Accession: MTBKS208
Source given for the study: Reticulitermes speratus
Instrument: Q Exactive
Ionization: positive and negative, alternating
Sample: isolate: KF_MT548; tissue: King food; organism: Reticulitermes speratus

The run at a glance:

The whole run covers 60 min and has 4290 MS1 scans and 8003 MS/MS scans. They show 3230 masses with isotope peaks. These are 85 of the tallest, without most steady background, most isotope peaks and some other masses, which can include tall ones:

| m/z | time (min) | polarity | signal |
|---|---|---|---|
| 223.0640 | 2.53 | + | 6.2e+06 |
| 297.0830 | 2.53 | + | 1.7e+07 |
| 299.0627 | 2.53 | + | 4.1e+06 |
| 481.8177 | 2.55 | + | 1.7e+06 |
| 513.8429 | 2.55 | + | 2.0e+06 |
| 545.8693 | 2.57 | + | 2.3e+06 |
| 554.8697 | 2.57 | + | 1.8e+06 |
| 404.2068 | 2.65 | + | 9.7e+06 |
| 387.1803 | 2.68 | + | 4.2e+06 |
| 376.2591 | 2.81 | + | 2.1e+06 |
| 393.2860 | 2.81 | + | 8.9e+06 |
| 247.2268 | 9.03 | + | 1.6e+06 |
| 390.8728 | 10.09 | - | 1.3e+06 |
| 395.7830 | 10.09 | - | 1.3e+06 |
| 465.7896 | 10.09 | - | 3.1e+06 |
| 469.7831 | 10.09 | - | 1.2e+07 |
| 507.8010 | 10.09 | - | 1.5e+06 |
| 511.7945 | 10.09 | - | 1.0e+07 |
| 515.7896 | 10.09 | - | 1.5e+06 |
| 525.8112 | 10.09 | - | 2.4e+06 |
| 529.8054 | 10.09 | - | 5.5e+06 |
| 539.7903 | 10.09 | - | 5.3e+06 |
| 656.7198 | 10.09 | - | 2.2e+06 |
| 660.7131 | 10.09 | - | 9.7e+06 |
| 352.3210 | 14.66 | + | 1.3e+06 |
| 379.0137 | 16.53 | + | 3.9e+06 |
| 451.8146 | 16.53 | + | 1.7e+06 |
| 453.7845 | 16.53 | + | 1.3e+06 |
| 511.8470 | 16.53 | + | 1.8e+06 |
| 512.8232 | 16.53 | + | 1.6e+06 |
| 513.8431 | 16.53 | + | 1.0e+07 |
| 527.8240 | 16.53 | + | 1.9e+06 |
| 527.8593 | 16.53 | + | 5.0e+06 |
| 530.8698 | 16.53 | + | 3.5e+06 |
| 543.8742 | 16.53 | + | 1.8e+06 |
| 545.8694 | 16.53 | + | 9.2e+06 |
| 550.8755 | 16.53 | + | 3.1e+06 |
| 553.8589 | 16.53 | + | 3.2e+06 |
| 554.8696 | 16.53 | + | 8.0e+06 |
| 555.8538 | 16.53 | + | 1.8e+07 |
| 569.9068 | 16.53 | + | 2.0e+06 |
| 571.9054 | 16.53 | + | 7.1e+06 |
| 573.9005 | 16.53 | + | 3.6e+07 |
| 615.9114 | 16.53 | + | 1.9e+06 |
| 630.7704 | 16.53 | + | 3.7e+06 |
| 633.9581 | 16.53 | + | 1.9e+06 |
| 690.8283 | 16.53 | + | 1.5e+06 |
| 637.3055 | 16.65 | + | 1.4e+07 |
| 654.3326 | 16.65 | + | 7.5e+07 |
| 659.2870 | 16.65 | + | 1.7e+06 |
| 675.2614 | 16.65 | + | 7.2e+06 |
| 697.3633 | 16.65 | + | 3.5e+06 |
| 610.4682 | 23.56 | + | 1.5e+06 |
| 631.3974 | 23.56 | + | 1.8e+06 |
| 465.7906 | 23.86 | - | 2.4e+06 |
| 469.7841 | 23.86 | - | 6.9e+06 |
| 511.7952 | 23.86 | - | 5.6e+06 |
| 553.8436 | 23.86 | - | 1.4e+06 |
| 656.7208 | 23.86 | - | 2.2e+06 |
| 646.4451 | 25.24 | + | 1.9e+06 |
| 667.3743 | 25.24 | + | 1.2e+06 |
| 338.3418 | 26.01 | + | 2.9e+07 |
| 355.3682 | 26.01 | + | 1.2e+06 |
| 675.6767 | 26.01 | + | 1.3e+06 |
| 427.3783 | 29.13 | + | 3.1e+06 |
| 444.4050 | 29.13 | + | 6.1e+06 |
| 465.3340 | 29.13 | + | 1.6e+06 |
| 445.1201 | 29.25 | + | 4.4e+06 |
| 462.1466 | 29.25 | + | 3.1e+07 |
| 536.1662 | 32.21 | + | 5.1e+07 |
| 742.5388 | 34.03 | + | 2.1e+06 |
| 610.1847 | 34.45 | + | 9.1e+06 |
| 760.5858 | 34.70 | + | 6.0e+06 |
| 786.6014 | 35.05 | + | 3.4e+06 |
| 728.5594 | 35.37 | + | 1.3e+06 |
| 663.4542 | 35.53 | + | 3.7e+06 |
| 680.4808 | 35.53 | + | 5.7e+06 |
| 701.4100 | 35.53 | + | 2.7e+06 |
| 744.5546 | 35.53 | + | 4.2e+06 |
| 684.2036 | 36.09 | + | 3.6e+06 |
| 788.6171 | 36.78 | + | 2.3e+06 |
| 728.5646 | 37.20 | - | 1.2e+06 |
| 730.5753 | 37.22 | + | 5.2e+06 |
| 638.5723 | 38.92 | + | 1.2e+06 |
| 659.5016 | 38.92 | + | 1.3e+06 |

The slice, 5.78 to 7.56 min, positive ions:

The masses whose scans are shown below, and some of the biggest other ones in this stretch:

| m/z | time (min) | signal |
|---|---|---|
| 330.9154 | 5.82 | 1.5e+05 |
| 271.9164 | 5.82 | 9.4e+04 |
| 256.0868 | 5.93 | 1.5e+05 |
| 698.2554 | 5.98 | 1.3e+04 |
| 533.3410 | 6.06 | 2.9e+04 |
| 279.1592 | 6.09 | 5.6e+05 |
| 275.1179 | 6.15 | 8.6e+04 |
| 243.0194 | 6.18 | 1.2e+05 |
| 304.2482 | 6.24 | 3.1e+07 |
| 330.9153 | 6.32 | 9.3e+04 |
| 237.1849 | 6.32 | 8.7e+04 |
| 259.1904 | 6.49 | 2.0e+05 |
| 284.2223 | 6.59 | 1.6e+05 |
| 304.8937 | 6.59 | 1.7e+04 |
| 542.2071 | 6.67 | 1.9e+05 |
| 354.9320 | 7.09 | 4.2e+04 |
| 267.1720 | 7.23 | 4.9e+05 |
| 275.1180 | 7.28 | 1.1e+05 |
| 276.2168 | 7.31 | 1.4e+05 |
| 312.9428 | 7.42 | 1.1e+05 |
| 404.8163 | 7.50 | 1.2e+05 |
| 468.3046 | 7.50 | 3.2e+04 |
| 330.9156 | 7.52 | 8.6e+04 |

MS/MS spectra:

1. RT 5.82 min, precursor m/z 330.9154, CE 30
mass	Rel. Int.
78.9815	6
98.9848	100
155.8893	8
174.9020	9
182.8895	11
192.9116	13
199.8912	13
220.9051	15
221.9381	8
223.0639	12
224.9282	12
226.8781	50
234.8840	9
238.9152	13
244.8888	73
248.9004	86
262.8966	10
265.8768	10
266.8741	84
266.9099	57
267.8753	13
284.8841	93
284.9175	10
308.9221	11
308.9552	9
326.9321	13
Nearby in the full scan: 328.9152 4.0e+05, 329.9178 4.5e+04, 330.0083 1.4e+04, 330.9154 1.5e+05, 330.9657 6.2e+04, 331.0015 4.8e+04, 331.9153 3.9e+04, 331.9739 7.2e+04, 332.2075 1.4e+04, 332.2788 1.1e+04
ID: Likely inorganic or metal-containing ion. Confidence 0.80.

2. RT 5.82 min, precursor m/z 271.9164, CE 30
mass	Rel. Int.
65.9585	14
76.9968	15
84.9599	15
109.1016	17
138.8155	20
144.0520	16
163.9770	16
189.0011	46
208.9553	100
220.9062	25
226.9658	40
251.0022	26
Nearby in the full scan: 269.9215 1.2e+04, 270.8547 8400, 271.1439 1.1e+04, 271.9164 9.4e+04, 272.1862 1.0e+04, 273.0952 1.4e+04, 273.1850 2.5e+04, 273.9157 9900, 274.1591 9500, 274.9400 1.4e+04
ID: Likely inorganic or metal-containing ion. Confidence 0.65.

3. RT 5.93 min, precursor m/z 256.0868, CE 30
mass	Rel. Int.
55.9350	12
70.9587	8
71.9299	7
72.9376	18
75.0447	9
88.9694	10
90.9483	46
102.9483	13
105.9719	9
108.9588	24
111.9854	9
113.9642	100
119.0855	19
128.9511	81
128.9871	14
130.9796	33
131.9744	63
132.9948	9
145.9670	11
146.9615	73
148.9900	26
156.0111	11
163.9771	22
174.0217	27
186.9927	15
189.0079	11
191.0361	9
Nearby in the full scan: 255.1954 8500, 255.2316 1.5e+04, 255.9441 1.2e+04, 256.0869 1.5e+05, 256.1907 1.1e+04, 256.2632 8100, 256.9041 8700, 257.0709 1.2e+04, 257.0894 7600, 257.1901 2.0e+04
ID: Probably not a sample metabolite as such: iron adduct ion, FeC10H20N2O2+. Confidence 0.95.

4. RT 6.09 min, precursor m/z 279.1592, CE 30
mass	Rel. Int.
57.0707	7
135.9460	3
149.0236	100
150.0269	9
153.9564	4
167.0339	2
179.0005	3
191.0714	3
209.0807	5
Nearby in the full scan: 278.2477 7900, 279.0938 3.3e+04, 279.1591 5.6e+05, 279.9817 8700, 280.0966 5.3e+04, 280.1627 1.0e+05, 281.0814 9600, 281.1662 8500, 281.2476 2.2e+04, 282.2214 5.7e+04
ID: Tentatively Dibutyl phthalate, CCCCOC(=O)c1ccccc1C(=O)OCCCC or a related isomer (C16H22O4, [M+H]+). Confidence 0.54.
Peak assignments: 209.0807 = C11H13O4+ (loss of C5H10); 149.0236 = C8H5O3+; 57.0707 = C4H9+

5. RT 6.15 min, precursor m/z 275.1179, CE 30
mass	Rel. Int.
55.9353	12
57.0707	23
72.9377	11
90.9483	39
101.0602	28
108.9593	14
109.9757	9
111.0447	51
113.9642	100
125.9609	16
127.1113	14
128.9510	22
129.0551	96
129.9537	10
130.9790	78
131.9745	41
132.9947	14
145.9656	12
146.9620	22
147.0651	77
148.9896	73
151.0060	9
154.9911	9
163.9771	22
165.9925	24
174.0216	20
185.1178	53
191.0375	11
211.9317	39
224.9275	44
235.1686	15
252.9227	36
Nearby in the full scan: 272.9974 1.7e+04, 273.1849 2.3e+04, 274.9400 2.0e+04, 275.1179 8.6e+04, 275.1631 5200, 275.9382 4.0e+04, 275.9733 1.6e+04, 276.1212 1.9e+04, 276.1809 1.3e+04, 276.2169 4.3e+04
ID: Probably not a sample metabolite as such: iron adduct ion, FeC11H25NO3+. Confidence 0.91.

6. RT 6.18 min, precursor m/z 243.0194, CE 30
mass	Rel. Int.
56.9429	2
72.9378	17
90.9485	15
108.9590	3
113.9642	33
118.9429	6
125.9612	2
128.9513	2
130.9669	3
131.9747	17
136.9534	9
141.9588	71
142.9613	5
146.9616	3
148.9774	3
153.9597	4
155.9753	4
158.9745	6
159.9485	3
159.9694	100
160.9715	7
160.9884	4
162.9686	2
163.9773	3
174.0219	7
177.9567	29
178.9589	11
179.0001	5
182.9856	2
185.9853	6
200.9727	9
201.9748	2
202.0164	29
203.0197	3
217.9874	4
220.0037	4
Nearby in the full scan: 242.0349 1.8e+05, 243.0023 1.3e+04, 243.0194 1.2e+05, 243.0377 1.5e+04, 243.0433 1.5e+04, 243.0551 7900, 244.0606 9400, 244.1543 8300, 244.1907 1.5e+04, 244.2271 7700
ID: Likely inorganic or metal-containing ion. Confidence 0.80.

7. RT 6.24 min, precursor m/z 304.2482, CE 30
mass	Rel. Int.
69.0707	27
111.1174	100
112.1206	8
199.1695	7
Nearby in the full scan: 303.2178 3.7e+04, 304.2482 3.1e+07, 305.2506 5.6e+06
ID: [M+NH4]+ of C16H30O4, probably 2,2,4-Trimethyl-1,3-pentadienol diisobutyrate, CC(C)C(=O)OCC(C)(C)C(OC(=O)C(C)C)C(C)C. Confidence 0.87. Likely class: Carboxylic acids and derivatives.
Peak assignments: 199.1695 = C12H23O2+; 111.1174 = C8H15+; 69.0707 = C5H9+
Chance of each structure for C16H30O4 [M+NH4]+: 2,2,4-Trimethyl-1,3-pentadienol diisobutyrate, CC(C)C(=O)OCC(C)(C)C(OC(=O)C(C)C)C(C)C: 0.87; (3-butanoyloxy-2,2,4-trimethylpentyl) butanoate, CCCC(=O)OCC(C)(C)C(OC(=O)CCC)C(C)C: 0.04; not listed: 0.09

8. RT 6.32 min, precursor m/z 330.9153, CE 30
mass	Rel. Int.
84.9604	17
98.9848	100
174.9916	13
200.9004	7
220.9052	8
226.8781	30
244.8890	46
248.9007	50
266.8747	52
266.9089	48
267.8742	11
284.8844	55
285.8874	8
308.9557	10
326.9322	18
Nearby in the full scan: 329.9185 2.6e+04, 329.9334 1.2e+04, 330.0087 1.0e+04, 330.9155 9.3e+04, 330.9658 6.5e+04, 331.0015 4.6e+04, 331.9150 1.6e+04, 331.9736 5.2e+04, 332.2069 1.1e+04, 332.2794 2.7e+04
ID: Likely inorganic or metal-containing ion. Confidence 0.80. The spectrum may be mixed.

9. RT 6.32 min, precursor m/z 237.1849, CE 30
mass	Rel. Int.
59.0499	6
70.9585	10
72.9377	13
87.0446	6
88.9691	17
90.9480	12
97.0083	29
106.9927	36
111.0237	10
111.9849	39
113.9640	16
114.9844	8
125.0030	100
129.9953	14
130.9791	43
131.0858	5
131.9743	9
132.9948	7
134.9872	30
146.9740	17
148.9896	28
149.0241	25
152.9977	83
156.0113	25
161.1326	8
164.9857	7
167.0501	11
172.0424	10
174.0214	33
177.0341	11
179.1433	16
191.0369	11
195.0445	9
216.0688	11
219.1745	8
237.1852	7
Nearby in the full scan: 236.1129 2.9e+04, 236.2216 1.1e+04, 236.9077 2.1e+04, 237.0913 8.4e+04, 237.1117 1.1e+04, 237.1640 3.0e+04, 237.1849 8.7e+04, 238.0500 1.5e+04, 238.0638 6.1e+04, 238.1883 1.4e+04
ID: Tentative composition C15H25O2+. This spectrum alone may not be enough to confirm it. Much of the strong signal is not assigned to this ion. The spectrum may be mixed.

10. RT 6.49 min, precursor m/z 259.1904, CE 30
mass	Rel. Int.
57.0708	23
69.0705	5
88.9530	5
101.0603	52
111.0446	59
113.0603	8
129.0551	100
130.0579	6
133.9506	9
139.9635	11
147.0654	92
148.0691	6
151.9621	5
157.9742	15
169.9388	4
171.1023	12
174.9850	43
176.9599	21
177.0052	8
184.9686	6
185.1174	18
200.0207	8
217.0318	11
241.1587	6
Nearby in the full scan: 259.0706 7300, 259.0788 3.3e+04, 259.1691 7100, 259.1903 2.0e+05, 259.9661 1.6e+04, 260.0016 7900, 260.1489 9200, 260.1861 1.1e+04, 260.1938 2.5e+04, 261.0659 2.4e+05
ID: C14H27O4+; most likely C14H26O4 as [M+H]+. No structure assigned. Confidence 0.98. Likely class: Fatty Acyls.
Peak assignments: 185.1174 = C10H17O3+ (loss of C4H10O); 171.1023 = C9H15O3+ (loss of C5H12O); 147.0654 = C6H11O4+; 129.0551 = C6H9O3+; 113.0603 = C6H9O2+; 111.0446 = C6H7O2+; 101.0603 = C5H9O2+; 69.0705 = C5H9+; 57.0708 = C4H9+

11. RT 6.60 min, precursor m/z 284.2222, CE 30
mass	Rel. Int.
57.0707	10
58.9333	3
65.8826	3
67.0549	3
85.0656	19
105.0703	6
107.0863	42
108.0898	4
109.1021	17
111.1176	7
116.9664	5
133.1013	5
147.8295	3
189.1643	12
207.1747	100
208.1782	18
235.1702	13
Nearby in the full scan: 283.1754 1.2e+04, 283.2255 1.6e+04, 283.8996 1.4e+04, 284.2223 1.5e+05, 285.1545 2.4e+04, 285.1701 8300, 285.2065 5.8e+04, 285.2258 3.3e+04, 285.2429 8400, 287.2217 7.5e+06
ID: Ranked ion formulas (unconfirmed): C16H30NO3+ 0.87. Top candidate: [M+H]+ of C16H29NO3. Under C16H30NO3+: assigned ions: 235.1702 C15H23O2+, 207.1747 C14H23O+, 189.1643 C14H21+, 133.1013 C10H13+, 111.1176 C8H15+, 109.1021 C8H13+, 107.0863 C8H11+, 105.0703 C8H9+, 85.0656 C5H9O+, 57.0707 C4H9+.

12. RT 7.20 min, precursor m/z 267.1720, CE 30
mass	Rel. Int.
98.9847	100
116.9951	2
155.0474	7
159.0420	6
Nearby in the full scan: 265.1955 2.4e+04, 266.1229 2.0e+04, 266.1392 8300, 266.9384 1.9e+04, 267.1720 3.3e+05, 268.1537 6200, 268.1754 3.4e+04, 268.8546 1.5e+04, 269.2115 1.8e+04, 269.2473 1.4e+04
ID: [M+H]+ of C12H27O4P, probably Tributyl phosphate, CCCCOP(=O)(OCCCC)OCCCC. Confidence 0.82. Likely class: Organic phosphoric acids and derivatives.
Peak assignments: 155.0474 = C4H12O4P+; 98.9847 = H4O4P+
Chance of each structure for C12H27O4P [M+H]+: Tributyl phosphate, CCCCOP(=O)(OCCCC)OCCCC: 0.82; Triisobutyl phosphate, CC(C)COP(=O)(OCC(C)C)OCC(C)C: 0.04; not listed: 0.14

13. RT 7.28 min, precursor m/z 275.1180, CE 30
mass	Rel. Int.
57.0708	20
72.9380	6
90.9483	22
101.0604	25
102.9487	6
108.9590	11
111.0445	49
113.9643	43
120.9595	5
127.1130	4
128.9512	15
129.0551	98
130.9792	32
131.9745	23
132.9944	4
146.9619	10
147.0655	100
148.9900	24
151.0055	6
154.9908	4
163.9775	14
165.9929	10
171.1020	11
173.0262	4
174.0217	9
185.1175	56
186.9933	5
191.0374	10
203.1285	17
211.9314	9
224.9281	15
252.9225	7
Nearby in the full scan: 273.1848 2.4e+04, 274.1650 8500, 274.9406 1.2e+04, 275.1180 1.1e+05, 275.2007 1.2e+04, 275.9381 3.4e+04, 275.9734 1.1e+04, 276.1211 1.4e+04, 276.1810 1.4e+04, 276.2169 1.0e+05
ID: Probably not a sample metabolite as such: iron adduct ion, FeC11H25NO3+. Confidence 0.91.

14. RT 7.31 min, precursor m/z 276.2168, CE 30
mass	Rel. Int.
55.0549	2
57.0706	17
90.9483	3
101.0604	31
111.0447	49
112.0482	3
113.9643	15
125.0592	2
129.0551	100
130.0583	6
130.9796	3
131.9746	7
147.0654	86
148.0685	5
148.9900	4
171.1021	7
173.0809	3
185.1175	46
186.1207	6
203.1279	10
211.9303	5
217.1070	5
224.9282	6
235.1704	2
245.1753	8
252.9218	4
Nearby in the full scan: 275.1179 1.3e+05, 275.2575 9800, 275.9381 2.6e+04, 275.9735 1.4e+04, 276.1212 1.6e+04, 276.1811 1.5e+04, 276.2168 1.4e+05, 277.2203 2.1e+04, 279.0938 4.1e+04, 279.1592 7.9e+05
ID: [M+NH4]+ of C14H26O4, probably dibutyladipate, CCCCOC(=O)CCCCC(=O)OCCCC. Confidence 0.85. Likely class: Fatty Acyls.
Peak assignments: 245.1753 = C13H25O4+ (loss of CH5N); 203.1279 = C10H19O4+ from *OC(=O)CCCCC(=O)OCCCC; 147.0654 = C6H11O4+; 129.0551 = C6H9O3+; 111.0447 = C6H7O2+; 101.0604 = C5H9O2+ from *C(=O)OCCCC; 57.0706 = C4H9+ from *CCCC
Chance of each structure for C14H26O4 [M+NH4]+: dibutyladipate, CCCCOC(=O)CCCCC(=O)OCCCC: 0.85; Diisobutyl adipate, CC(C)COC(=O)CCCCC(=O)OCC(C)C: 0.03; not listed: 0.12

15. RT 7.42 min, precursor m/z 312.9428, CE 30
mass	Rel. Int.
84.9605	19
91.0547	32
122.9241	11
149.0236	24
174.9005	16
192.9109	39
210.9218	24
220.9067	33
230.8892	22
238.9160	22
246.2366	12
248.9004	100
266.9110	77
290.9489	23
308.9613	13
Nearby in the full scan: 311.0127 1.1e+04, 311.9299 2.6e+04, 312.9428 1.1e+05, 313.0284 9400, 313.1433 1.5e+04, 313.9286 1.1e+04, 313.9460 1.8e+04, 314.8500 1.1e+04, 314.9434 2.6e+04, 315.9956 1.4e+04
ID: Likely inorganic or metal-containing ion. Confidence 0.80.

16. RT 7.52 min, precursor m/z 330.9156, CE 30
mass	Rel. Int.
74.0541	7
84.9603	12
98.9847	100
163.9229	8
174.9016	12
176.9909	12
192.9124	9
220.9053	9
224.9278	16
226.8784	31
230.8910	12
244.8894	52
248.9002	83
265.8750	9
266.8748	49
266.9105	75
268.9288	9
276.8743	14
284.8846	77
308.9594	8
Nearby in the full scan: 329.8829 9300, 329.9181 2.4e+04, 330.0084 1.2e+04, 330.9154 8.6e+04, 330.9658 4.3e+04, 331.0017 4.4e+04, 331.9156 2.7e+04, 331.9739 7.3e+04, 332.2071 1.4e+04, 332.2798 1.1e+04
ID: Likely inorganic or metal-containing ion. Confidence 0.80. The spectrum may be mixed.

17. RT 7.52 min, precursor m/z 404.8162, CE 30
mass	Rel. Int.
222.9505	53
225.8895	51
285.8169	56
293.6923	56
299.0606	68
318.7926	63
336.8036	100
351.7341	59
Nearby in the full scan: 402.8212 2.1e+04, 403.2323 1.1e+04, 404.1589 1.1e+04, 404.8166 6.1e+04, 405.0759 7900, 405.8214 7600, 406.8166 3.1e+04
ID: Likely inorganic or metal-containing ion. Confidence 0.65.

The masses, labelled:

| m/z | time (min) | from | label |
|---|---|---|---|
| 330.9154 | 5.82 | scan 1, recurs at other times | probably an inorganic or metal-containing ion (perhaps background, or a peak's tail) |
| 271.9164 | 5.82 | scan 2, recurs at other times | probably an inorganic or metal-containing ion (perhaps background, or a peak's tail) |
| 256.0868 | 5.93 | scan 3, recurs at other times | probably an iron adduct ion (perhaps background, or a peak's tail) |
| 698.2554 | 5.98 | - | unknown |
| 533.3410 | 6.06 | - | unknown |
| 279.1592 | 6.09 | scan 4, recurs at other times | tentatively Dibutyl phthalate or an isomer, C16H22O4 [M+H]+, usually a lab contaminant (perhaps background, or a peak's tail) |
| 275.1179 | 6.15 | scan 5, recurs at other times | probably an iron adduct ion (perhaps background, or a peak's tail) |
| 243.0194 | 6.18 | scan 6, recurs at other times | probably an inorganic or metal-containing ion (perhaps background, or a peak's tail) |
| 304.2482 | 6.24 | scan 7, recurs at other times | likely 2,2,4-Trimethyl-1,3-pentadienol diisobutyrate, C16H30O4 [M+NH4]+, usually a lab contaminant (perhaps background, or a peak's tail) |
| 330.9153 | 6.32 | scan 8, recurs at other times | probably an inorganic or metal-containing ion (perhaps background, or a peak's tail) |
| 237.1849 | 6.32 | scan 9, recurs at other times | tentatively C15H25O2+ (the spectrum may be mixed) (perhaps background, or a peak's tail) |
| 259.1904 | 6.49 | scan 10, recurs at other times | probably C14H26O4 [M+H]+ (perhaps background, or a peak's tail) |
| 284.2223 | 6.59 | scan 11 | unknown |
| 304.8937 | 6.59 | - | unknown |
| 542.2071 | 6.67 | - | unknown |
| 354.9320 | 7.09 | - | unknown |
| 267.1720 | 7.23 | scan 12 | likely Tributyl phosphate, C12H27O4P [M+H]+, usually a lab contaminant |
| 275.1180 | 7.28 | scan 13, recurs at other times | probably an iron adduct ion (perhaps background, or a peak's tail) |
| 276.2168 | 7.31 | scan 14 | likely dibutyladipate, C14H26O4 [M+NH4]+, usually a lab contaminant |
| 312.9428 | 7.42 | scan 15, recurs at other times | probably an inorganic or metal-containing ion (perhaps background, or a peak's tail) |
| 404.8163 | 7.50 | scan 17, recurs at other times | probably an inorganic or metal-containing ion (perhaps background, or a peak's tail) |
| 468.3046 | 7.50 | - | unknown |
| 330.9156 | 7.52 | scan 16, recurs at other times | probably an inorganic or metal-containing ion (perhaps background, or a peak's tail) |